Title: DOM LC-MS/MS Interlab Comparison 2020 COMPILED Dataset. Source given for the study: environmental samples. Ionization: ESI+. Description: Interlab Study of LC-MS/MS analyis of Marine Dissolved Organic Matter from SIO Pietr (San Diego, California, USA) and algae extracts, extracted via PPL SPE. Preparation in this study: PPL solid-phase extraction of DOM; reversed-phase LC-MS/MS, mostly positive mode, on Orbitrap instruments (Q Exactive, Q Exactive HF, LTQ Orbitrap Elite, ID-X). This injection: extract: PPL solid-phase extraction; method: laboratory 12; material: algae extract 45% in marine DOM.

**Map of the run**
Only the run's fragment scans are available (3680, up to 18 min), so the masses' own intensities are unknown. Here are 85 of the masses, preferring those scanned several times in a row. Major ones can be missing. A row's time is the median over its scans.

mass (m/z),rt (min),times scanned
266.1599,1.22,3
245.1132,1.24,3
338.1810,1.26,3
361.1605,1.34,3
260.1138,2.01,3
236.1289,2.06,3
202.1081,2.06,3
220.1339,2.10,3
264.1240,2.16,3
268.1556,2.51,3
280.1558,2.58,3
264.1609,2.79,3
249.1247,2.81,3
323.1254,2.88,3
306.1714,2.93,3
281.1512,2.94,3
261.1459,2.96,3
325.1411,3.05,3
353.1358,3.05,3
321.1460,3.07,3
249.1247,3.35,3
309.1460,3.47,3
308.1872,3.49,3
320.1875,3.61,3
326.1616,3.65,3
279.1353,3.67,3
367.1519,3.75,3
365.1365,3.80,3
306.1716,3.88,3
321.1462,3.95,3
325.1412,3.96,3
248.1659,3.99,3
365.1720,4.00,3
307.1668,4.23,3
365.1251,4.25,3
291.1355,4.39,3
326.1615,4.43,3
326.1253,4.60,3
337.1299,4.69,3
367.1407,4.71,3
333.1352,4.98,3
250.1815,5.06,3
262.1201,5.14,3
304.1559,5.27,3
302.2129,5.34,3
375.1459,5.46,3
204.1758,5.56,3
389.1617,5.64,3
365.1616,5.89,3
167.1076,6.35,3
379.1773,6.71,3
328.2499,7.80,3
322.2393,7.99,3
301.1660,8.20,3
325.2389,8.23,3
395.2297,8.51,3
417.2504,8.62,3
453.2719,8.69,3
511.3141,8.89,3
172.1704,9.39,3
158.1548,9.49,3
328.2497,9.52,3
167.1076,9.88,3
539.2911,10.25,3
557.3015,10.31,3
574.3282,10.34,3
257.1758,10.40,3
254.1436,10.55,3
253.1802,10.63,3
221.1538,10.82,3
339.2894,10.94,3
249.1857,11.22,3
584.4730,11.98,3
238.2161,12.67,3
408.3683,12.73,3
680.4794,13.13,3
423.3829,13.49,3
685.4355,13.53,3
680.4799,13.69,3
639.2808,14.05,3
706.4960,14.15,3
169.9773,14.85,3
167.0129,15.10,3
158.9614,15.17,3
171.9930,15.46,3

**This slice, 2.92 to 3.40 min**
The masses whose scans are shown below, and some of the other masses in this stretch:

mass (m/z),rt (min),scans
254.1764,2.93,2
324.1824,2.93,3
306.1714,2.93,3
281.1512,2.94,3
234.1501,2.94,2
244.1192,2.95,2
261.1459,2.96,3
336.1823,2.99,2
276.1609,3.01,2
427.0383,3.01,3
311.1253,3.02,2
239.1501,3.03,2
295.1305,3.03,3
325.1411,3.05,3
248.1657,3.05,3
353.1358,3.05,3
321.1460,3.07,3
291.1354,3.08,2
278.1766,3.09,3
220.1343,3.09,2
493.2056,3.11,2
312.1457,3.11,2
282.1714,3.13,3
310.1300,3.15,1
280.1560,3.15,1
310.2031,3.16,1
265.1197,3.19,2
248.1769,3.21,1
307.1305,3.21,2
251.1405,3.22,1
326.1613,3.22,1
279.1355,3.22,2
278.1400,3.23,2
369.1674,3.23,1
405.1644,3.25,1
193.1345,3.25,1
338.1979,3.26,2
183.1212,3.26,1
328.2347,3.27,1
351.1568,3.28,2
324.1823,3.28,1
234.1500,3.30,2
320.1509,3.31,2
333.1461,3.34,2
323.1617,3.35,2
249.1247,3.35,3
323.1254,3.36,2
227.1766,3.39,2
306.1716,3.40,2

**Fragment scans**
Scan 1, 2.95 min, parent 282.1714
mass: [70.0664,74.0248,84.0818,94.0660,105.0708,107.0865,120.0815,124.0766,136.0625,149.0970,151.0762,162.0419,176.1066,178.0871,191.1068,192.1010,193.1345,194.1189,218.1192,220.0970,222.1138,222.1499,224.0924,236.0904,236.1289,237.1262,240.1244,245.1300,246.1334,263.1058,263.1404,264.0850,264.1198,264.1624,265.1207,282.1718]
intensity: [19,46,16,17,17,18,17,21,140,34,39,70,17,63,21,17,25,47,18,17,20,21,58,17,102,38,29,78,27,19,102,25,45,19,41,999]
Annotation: Tentative composition C15H24NO4+.

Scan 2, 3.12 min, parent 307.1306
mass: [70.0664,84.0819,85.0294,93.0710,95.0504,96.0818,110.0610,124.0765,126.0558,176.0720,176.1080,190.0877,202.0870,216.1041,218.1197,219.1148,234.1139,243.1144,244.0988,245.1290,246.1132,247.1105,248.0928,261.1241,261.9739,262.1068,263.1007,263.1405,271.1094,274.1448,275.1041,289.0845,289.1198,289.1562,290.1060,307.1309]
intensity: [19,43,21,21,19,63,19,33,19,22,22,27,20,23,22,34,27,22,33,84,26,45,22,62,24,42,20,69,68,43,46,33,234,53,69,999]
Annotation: Ion formula C15H19N2O5+; adduct and structure open. Estimated probability 0.94.
Peaks:
- 70.0664 = C4H8N+
- 84.0819 = C5H10N+
- 85.0294 = C4H5O2+
- 93.0710 = C7H9+
- 95.0504 = C6H7O+
- 96.0818 = C6H10N+
- 110.0610 = C6H8NO+
- 124.0765 = C7H10NO+
- 126.0558 = C6H8NO2+
- 176.0720 = C10H10NO2+
- 176.1080 = C11H14NO+
- 190.0877 = C11H12NO2+
- 202.0870 = C12H12NO2+
- 216.1041 = C13H14NO2+ (C2H5NO3 lost)
- 218.1197 = C13H16NO2+ (C2H3NO3 lost)
- 219.1148 = C12H15N2O2+ (C3H4O3 lost)
- 234.1139 = C13H16NO3+ (C2H3NO2 lost)
- 243.1144 = C14H15N2O2+ (CH2O2 + H2O lost)
- 244.0988 = C14H14NO3+ (CH5NO2 lost)
- 245.1290 = C14H17N2O2+ (CH2O3 lost)
- 246.1132 = C14H16NO3+ (CH3NO2 lost)
- 247.1105 = C13H15N2O3+ (C2H4O2 lost)
- 248.0928 = C13H14NO4+ (C2H5NO lost)
- 261.1241 = C14H17N2O3+ (CH2O2 lost)
- 263.1405 = C14H19N2O3+ (CO2 lost)
- 271.1094 = C15H15N2O3+ (2 H2O lost)
- 275.1041 = C14H15N2O4+ (CH4O lost)
- 289.1198 = C15H17N2O4+ (H2O lost)
- 307.1309 = C15H19N2O5+ (precursor)

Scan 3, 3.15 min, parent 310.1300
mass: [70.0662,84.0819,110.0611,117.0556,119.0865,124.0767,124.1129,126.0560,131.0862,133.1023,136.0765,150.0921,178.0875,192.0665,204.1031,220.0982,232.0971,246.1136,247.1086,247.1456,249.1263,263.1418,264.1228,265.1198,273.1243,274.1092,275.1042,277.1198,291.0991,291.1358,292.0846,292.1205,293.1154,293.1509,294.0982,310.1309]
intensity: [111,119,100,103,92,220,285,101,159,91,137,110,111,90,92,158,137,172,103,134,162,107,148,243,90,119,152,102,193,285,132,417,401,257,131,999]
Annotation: Tentative composition C15H20NO6+. Estimated probability 0.87.
Peaks:
- 70.0662 = C4H8N+
- 84.0819 = C5H10N+
- 110.0611 = C6H8NO+
- 117.0556 = C5H9O3+
- 119.0865 = C9H11+
- 124.0767 = C7H10NO+
- 124.1129 = C8H14N+
- 126.0560 = C6H8NO2+
- 131.0862 = C10H11+
- 136.0765 = C8H10NO+
- 150.0921 = C9H12NO+
- 178.0875 = C10H12NO2+
- 192.0665 = C10H10NO3+
- 204.1031 = C12H14NO2+
- 220.0982 = C12H14NO3+ (C3H6O3 lost)
- 232.0971 = C13H14NO3+ (C2H6O3 lost)
- 246.1136 = C14H16NO3+ (CH2O2 + H2O lost)
- 274.1092 = C15H16NO4+ (2 H2O lost)
- 292.1205 = C15H18NO5+ (H2O lost)
- 294.0982 = C14H16NO6+ (CH4 lost)
- 310.1309 = C15H20NO6+ (precursor)

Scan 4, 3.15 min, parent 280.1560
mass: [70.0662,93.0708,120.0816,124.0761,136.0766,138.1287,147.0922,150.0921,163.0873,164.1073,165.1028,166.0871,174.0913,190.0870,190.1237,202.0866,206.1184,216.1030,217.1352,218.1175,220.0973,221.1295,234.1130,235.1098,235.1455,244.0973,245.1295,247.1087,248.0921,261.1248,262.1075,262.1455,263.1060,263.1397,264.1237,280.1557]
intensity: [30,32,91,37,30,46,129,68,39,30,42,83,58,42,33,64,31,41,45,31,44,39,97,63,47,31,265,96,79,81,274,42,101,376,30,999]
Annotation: Tentative composition C15H22NO4+.

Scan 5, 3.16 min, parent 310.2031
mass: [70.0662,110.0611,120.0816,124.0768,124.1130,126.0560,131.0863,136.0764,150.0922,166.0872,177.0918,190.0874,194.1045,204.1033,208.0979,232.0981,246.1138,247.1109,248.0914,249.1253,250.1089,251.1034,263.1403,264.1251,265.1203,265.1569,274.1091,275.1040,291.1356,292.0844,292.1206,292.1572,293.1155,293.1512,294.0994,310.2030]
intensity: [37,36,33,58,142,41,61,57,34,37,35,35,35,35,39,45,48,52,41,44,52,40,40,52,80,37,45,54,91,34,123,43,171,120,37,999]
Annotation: Low-mass fragments fit 131.0863 C10H11+, 126.0560 C6H8NO2+, 124.1130 C8H14N+, 124.0768 C7H10NO+, 120.0816 C8H10N+, 110.0611 C6H8NO+, 70.0662 C4H8N+. No confident formula. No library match.

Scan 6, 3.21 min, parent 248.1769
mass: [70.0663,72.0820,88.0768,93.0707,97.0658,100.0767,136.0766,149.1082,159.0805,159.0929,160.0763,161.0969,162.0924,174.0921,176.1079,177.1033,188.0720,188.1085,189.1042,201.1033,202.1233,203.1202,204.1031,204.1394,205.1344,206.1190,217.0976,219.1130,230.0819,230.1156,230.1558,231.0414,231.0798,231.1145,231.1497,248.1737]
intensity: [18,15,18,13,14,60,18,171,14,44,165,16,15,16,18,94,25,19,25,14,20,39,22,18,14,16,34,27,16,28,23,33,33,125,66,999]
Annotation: Precursor loses NH3 to 231.1497, C2H7N to 203.1202, C3H9N to 189.1042. Low-mass fragments fit 159.0929 C10H11N2+, 149.1082 C9H13N2+, 100.0767 C5H10NO+, 97.0658 C6H9O+, 93.0707 C7H9+, 88.0768 C4H10NO+, 72.0820 C4H10N+, 70.0663 C4H8N+. No confident formula. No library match.

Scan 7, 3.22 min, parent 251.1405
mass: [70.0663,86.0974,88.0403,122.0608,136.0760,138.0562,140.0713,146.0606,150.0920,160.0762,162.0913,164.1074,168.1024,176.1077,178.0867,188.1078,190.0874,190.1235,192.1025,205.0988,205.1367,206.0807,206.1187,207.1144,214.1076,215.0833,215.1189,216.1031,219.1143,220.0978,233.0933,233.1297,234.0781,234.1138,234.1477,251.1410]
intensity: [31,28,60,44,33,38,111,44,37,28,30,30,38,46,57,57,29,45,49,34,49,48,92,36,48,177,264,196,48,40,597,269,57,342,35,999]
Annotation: Ion formula C13H19N2O3+; adduct and structure open. Estimated probability 1.00.
Peaks:
- 70.0663 = C4H8N+
- 86.0974 = C5H12N+
- 88.0403 = C3H6NO2+
- 122.0608 = C7H8NO+
- 136.0760 = C8H10NO+
- 138.0562 = C7H8NO2+
- 140.0713 = C7H10NO2+
- 146.0606 = C9H8NO+
- 150.0920 = C9H12NO+
- 160.0762 = C10H10NO+ (C3H9NO2 lost)
- 162.0913 = C10H12NO+ (C3H7NO2 lost)
- 164.1074 = C10H14NO+ (C3H5NO2 lost)
- 168.1024 = C9H14NO2+ (C4H5NO lost)
- 176.1077 = C11H14NO+ (C2H5NO2 lost)
- 178.0867 = C10H12NO2+ (C3H7NO lost)
- 188.1078 = C12H14NO+ (CH5NO2 lost)
- 190.0874 = C11H12NO2+ (C2H7NO lost)
- 190.1235 = C12H16NO+ (CH3NO2 lost)
- 192.1025 = C11H14NO2+ (C2H5NO lost)
- 205.0988 = C11H13N2O2+ (C2H6O lost)
- 206.1187 = C12H16NO2+ (CH3NO lost)
- 207.1144 = C11H15N2O2+ (C2H4O lost)
- 215.1189 = C13H15N2O+ (2 H2O lost)
- 216.1031 = C13H14NO2+ (H2O + NH3 lost)
- 219.1143 = C12H15N2O2+ (CH4O lost)
- 220.0978 = C12H14NO3+ (CH5N lost)
- 233.1297 = C13H17N2O2+ (H2O lost)
- 234.1138 = C13H16NO3+ (NH3 lost)
- 251.1410 = C13H19N2O3+ (precursor)

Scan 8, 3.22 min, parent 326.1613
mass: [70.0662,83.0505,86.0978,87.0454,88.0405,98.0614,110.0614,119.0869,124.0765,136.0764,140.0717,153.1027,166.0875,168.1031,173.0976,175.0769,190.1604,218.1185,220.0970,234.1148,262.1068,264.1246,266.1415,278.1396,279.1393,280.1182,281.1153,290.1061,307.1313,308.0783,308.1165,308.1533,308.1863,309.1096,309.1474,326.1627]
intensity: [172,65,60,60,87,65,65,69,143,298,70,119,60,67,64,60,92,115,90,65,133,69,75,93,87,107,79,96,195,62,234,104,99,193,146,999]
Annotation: Tentative composition C16H24NO6+. Estimated probability 0.88.
Peaks:
- 70.0662 = C4H8N+
- 83.0505 = C5H7O+
- 86.0978 = C5H12N+
- 87.0454 = C4H7O2+
- 88.0405 = C3H6NO2+
- 98.0614 = C5H8NO+
- 110.0614 = C6H8NO+
- 119.0869 = C9H11+
- 124.0765 = C7H10NO+
- 136.0764 = C8H10NO+
- 140.0717 = C7H10NO2+
- 166.0875 = C9H12NO2+
- 168.1031 = C9H14NO2+
- 173.0976 = C12H13O+
- 175.0769 = C11H11O2+
- 190.1604 = C13H20N+
- 218.1185 = C13H16NO2+
- 220.0970 = C12H14NO3+
- 234.1148 = C13H16NO3+ (C3H8O3 lost)
- 264.1246 = C14H18NO4+ (C2H6O2 lost)
- 266.1415 = C14H20NO4+ (C2H4O2 lost)
- 278.1396 = C15H20NO4+ (CH4O2 lost)
- 280.1182 = C14H18NO5+ (C2H6O lost)
- 326.1627 = C16H24NO6+ (precursor)

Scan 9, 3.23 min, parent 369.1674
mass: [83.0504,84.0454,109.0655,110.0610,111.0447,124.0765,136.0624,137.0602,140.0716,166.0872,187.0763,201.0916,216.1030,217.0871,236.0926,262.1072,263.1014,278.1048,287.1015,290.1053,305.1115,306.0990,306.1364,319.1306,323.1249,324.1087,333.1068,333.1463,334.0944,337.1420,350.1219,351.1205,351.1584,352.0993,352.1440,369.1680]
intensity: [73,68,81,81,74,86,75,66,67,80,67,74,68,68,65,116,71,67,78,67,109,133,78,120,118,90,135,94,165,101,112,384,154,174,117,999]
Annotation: Tentative composition C17H25N2O7+. Estimated probability 0.56.
Peaks:
- 83.0504 = C5H7O+
- 84.0454 = C4H6NO+
- 109.0655 = C7H9O+
- 110.0610 = C6H8NO+
- 111.0447 = C6H7O2+
- 124.0765 = C7H10NO+
- 137.0602 = C8H9O2+
- 140.0716 = C7H10NO2+
- 166.0872 = C9H12NO2+
- 187.0763 = C12H11O2+
- 201.0916 = C13H13O2+
- 216.1030 = C13H14NO2+
- 217.0871 = C13H13O3+
- 236.0926 = C12H14NO4+
- 278.1048 = C14H16NO5+ (C3H9NO2 lost)
- 287.1015 = C12H17NO7+•
- 290.1053 = C15H16NO5+
- 306.0990 = C15H16NO6+
- 306.1364 = C16H20NO5+ (CH5NO2 lost)
- 319.1306 = C16H19N2O5+
- 323.1249 = C15H19N2O6+ (C2H6O lost)
- 324.1087 = C15H18NO7+ (C2H7N lost)
- 333.1463 = C17H21N2O5+ (2 H2O lost)
- 337.1420 = C16H21N2O6+ (CH4O lost)
- 351.1584 = C17H23N2O6+ (H2O lost)
- 369.1680 = C17H25N2O7+ (precursor)

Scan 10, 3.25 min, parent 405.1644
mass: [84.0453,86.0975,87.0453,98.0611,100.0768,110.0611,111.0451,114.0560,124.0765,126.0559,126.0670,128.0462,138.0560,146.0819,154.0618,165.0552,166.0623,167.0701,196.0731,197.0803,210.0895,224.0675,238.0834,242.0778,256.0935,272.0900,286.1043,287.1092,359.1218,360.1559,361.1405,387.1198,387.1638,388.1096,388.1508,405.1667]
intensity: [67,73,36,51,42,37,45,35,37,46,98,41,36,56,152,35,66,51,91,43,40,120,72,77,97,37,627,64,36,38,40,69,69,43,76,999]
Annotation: Low-mass fragments fit 154.0618 C6H8N3O2+, 146.0819 C6H12NO3+, 138.0560 C7H8NO2+, 126.0559 C6H8NO2+, 114.0560 C5H8NO2+, 111.0451 C6H7O2+, 110.0611 C6H8NO+, 100.0768 C5H10NO+, 98.0611 C5H8NO+, 87.0453 C4H7O2+, 86.0975 C5H12N+, 84.0453 C4H6NO+. No confident formula. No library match.

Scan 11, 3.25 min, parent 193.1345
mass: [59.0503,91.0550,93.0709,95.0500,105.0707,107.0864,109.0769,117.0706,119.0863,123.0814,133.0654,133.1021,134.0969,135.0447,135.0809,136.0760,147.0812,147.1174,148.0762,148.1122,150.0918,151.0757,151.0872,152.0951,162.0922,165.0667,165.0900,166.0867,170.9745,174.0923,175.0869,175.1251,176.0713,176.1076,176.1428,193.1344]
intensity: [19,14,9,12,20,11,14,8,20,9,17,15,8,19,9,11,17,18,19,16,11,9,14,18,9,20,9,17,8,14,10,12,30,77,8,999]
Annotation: Likely formula C11H16N2O ([M+H]+, ion C11H17N2O+). Estimated probability 0.87.
Peaks:
- 59.0503 = C3H7O+
- 91.0550 = C7H7+
- 93.0709 = C7H9+
- 95.0500 = C6H7O+ (C5H10N2 lost)
- 105.0707 = C8H9+ (C3H8N2O lost)
- 107.0864 = C8H11+ (C3H6N2O lost)
- 109.0769 = C6H9N2+ (C5H8O lost)
- 117.0706 = C9H9+ (C2H8N2O lost)
- 119.0863 = C9H11+ (C2H6N2O lost)
- 133.0654 = C9H9O+ (C2H8N2 lost)
- 134.0969 = C9H12N+ (C2H5NO lost)
- 136.0760 = C8H10NO+ (C3H7N lost)
- 147.0812 = C10H11O+ (CH6N2 lost)
- 148.0762 = C9H10NO+ (C2H7N lost)
- 148.1122 = C10H14N+ (CH3NO lost)
- 150.0918 = C9H12NO+ (C2H5N lost)
- 151.0872 = C8H11N2O+ (C3H6 lost)
- 152.0951 = C8H12N2O+•
- 162.0922 = C10H12NO+ (CH5N lost)
- 176.1076 = C11H14NO+ (NH3 lost)
- 193.1344 = C11H17N2O+ (precursor)

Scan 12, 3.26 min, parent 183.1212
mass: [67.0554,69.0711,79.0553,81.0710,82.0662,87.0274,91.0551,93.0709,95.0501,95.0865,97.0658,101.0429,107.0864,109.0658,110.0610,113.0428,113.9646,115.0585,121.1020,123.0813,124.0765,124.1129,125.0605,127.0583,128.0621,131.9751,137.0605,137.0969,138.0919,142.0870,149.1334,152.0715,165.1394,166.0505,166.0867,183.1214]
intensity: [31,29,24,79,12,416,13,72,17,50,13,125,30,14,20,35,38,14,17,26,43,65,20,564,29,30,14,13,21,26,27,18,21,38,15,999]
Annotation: Tentative composition C11H19S+. Estimated probability 0.76.
Peaks:
- 67.0554 = C5H7+
- 69.0711 = C5H9+
- 79.0553 = C6H7+
- 81.0710 = C6H9+
- 87.0274 = C4H7S+ (C7H12 lost)
- 93.0709 = C7H9+ (C4H10S lost)
- 95.0865 = C7H11+ (C4H8S lost)
- 101.0429 = C5H9S+ (C6H10 lost)
- 107.0864 = C8H11+ (C3H8S lost)
- 113.0428 = C6H9S+ (C5H10 lost)
- 127.0583 = C7H11S+ (C4H8 lost)
- 149.1334 = C11H17+ (H2S lost)
- 183.1214 = C11H19S+ (precursor)

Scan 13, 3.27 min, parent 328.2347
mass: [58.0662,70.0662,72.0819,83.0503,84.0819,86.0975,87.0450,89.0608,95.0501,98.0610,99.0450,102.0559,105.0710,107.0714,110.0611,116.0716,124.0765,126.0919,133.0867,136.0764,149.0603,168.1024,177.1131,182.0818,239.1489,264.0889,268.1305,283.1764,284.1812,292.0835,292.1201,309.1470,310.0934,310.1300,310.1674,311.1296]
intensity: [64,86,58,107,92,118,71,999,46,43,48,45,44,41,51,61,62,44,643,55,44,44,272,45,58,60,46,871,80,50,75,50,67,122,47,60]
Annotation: Tentative composition C14H34NO7+. Estimated probability 0.58.
Possible structures for C14H30O7 [M+NH4]+ (probability):
- 0.15 CCOCCOCCOCCOCCOCCOCCO
- 0.04 CCC(O)COCCOCCOCCOCCOCCO
- 0.81 not listed
Peaks:
- 83.0503 = C5H7O+
- 87.0450 = C4H7O2+
- 89.0608 = C4H9O2+
- 95.0501 = C6H7O+
- 99.0450 = C5H7O2+
- 105.0710 = C8H9+
- 107.0714 = C4H11O3+
- 149.0603 = C9H9O2+
- 168.1024 = C9H14NO2+
- 177.1131 = C8H17O4+
- 239.1489 = C10H23O6+ (C4H11NO lost)
- 283.1764 = C12H27O7+ (C2H7N lost)

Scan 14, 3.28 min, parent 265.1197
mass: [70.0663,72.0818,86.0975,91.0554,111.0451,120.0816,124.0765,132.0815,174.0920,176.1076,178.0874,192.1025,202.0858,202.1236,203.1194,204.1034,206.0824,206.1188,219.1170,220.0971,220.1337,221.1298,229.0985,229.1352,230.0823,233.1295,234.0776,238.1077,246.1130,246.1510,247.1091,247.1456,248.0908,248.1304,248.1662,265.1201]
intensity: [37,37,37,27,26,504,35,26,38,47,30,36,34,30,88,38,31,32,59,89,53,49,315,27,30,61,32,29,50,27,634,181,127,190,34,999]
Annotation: Ion formula C13H17N2O4+; adduct and structure open. Estimated probability 0.99.
Peaks:
- 70.0663 = C4H8N+
- 72.0818 = C4H10N+
- 86.0975 = C5H12N+
- 91.0554 = C7H7+
- 111.0451 = C6H7O2+
- 120.0816 = C8H10N+
- 124.0765 = C7H10NO+
- 132.0815 = C9H10N+
- 174.0920 = C11H12NO+ (C2H5NO3 lost)
- 176.1076 = C11H14NO+ (C2H3NO3 lost)
- 178.0874 = C10H12NO2+ (C3H5NO2 lost)
- 192.1025 = C11H14NO2+ (C2H3NO2 lost)
- 203.1194 = C12H15N2O+ (CH2O3 lost)
- 204.1034 = C12H14NO2+ (CH3NO2 lost)
- 206.0824 = C11H12NO3+ (C2H5NO lost)
- 206.1188 = C12H16NO2+ (CHNO2 lost)
- 220.0971 = C12H14NO3+ (CH3NO lost)
- 221.1298 = C12H17N2O2+ (CO2 lost)
- 229.0985 = C13H13N2O2+ (2 H2O lost)
- 230.0823 = C13H12NO3+ (H2O + NH3 lost)
- 234.0776 = C12H12NO4+ (CH5N lost)
- 238.1077 = C12H16NO4+ (HCN lost)
- 247.1091 = C13H15N2O3+ (H2O lost)
- 265.1201 = C13H17N2O4+ (precursor)

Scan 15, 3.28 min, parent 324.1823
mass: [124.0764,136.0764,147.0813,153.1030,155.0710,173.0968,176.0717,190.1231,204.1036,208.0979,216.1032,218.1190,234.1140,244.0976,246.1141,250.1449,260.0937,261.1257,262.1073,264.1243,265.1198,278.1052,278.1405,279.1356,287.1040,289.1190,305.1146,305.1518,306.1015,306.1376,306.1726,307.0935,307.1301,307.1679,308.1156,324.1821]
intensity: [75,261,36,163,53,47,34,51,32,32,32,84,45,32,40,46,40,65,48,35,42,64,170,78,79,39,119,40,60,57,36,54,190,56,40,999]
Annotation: Precursor loses H2O to 306.1726, C2H6O to 278.1405. No confident formula. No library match.

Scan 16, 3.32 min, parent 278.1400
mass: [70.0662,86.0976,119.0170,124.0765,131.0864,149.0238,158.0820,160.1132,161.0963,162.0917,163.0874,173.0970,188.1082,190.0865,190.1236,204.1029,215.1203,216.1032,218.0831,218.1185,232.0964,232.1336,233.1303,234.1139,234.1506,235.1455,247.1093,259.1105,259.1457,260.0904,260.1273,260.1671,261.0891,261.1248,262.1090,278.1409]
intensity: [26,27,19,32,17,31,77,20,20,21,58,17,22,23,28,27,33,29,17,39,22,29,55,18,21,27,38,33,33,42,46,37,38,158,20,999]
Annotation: Tentative composition C15H20NO4+.

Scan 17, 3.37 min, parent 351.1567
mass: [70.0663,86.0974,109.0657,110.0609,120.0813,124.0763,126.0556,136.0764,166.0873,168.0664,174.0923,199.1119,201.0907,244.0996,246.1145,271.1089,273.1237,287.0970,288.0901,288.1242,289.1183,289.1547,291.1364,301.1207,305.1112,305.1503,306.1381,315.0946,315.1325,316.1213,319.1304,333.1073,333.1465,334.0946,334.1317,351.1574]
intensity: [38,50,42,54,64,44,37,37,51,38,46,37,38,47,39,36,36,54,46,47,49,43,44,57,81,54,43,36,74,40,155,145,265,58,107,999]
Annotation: Likely formula C17H22N2O6 ([M+H]+, ion C17H23N2O6+). Estimated probability 0.84.
Peaks:
- 70.0663 = C4H8N+
- 86.0974 = C5H12N+
- 109.0657 = C7H9O+
- 110.0609 = C6H8NO+
- 120.0813 = C8H10N+
- 124.0763 = C7H10NO+
- 126.0556 = C6H8NO2+
- 136.0764 = C8H10NO+
- 166.0873 = C9H12NO2+
- 168.0664 = C8H10NO3+
- 174.0923 = C11H12NO+
- 199.1119 = C14H15O+
- 244.0996 = C14H14NO3+
- 246.1145 = C14H16NO3+
- 271.1089 = C15H15N2O3+
- 273.1237 = C15H17N2O3+ (C2H6O3 lost)
- 288.0901 = C15H14NO5+
- 288.1242 = C16H18NO4+ (CH5NO2 lost)
- 289.1183 = C15H17N2O4+ (C2H6O2 lost)
- 289.1547 = C16H21N2O3+ (CH2O3 lost)
- 291.1364 = C15H19N2O4+ (C2H4O2 lost)
- 301.1207 = C16H17N2O4+
- 305.1503 = C16H21N2O4+ (CH2O2 lost)
- 316.1213 = C17H18NO5+ (H2O + NH3 lost)
- 319.1304 = C16H19N2O5+ (CH4O lost)
- 333.1465 = C17H21N2O5+ (H2O lost)
- 334.1317 = C17H20NO6+ (NH3 lost)
- 351.1574 = C17H23N2O6+ (precursor)

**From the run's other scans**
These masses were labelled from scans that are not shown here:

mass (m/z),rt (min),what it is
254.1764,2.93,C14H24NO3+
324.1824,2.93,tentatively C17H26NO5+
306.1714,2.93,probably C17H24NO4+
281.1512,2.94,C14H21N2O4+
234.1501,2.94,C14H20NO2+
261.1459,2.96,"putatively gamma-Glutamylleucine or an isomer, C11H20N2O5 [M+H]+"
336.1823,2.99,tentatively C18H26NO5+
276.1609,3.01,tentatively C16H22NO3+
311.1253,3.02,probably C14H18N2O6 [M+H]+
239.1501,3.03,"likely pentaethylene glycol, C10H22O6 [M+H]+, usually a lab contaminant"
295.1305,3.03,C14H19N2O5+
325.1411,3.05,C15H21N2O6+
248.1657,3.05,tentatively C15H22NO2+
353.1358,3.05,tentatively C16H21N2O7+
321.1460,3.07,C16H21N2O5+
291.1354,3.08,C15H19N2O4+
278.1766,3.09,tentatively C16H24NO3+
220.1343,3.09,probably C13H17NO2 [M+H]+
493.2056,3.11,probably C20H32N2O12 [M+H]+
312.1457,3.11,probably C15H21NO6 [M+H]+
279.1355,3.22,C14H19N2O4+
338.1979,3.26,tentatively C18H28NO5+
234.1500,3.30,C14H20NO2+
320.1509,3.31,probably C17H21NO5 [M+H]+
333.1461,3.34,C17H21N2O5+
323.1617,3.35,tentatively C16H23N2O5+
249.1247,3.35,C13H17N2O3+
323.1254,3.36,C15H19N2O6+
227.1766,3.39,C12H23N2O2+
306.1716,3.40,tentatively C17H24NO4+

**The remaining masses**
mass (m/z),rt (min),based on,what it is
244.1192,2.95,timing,probably [M+H-NH3]+ of the molecule that gives 261.1459 (putatively gamma-Glutamylleucine or an isomer)
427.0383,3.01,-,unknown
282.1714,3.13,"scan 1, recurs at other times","tentatively C15H24NO4+ (perhaps background, or a peak's tail)"
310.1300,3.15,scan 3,tentatively C15H20NO6+
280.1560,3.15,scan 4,tentatively C15H22NO4+
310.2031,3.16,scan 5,unknown
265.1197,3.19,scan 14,C13H17N2O4+
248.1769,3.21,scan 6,unknown
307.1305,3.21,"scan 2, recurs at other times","C15H19N2O5+ (perhaps background, or a peak's tail)"
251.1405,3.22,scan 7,C13H19N2O3+
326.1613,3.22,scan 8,tentatively C16H24NO6+
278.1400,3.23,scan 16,tentatively C15H20NO4+
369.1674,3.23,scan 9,tentatively C17H25N2O7+
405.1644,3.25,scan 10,unknown
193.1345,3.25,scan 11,probably C11H16N2O [M+H]+
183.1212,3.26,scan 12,tentatively C11H19S+
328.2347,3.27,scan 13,"tentatively C14H34NO7+, in a PEG-type series, so probably a contaminant"
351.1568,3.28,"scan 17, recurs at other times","probably C17H22N2O6 [M+H]+ (perhaps background, or a peak's tail)"
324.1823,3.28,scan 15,unknown

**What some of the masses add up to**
- At 2.96 min, 2 masses probably come from one molecule, putatively gamma-Glutamylleucine or an isomer (C11H20N2O5): 261.1459 [M+H]+ and 244.1192 [M+H-NH3]+.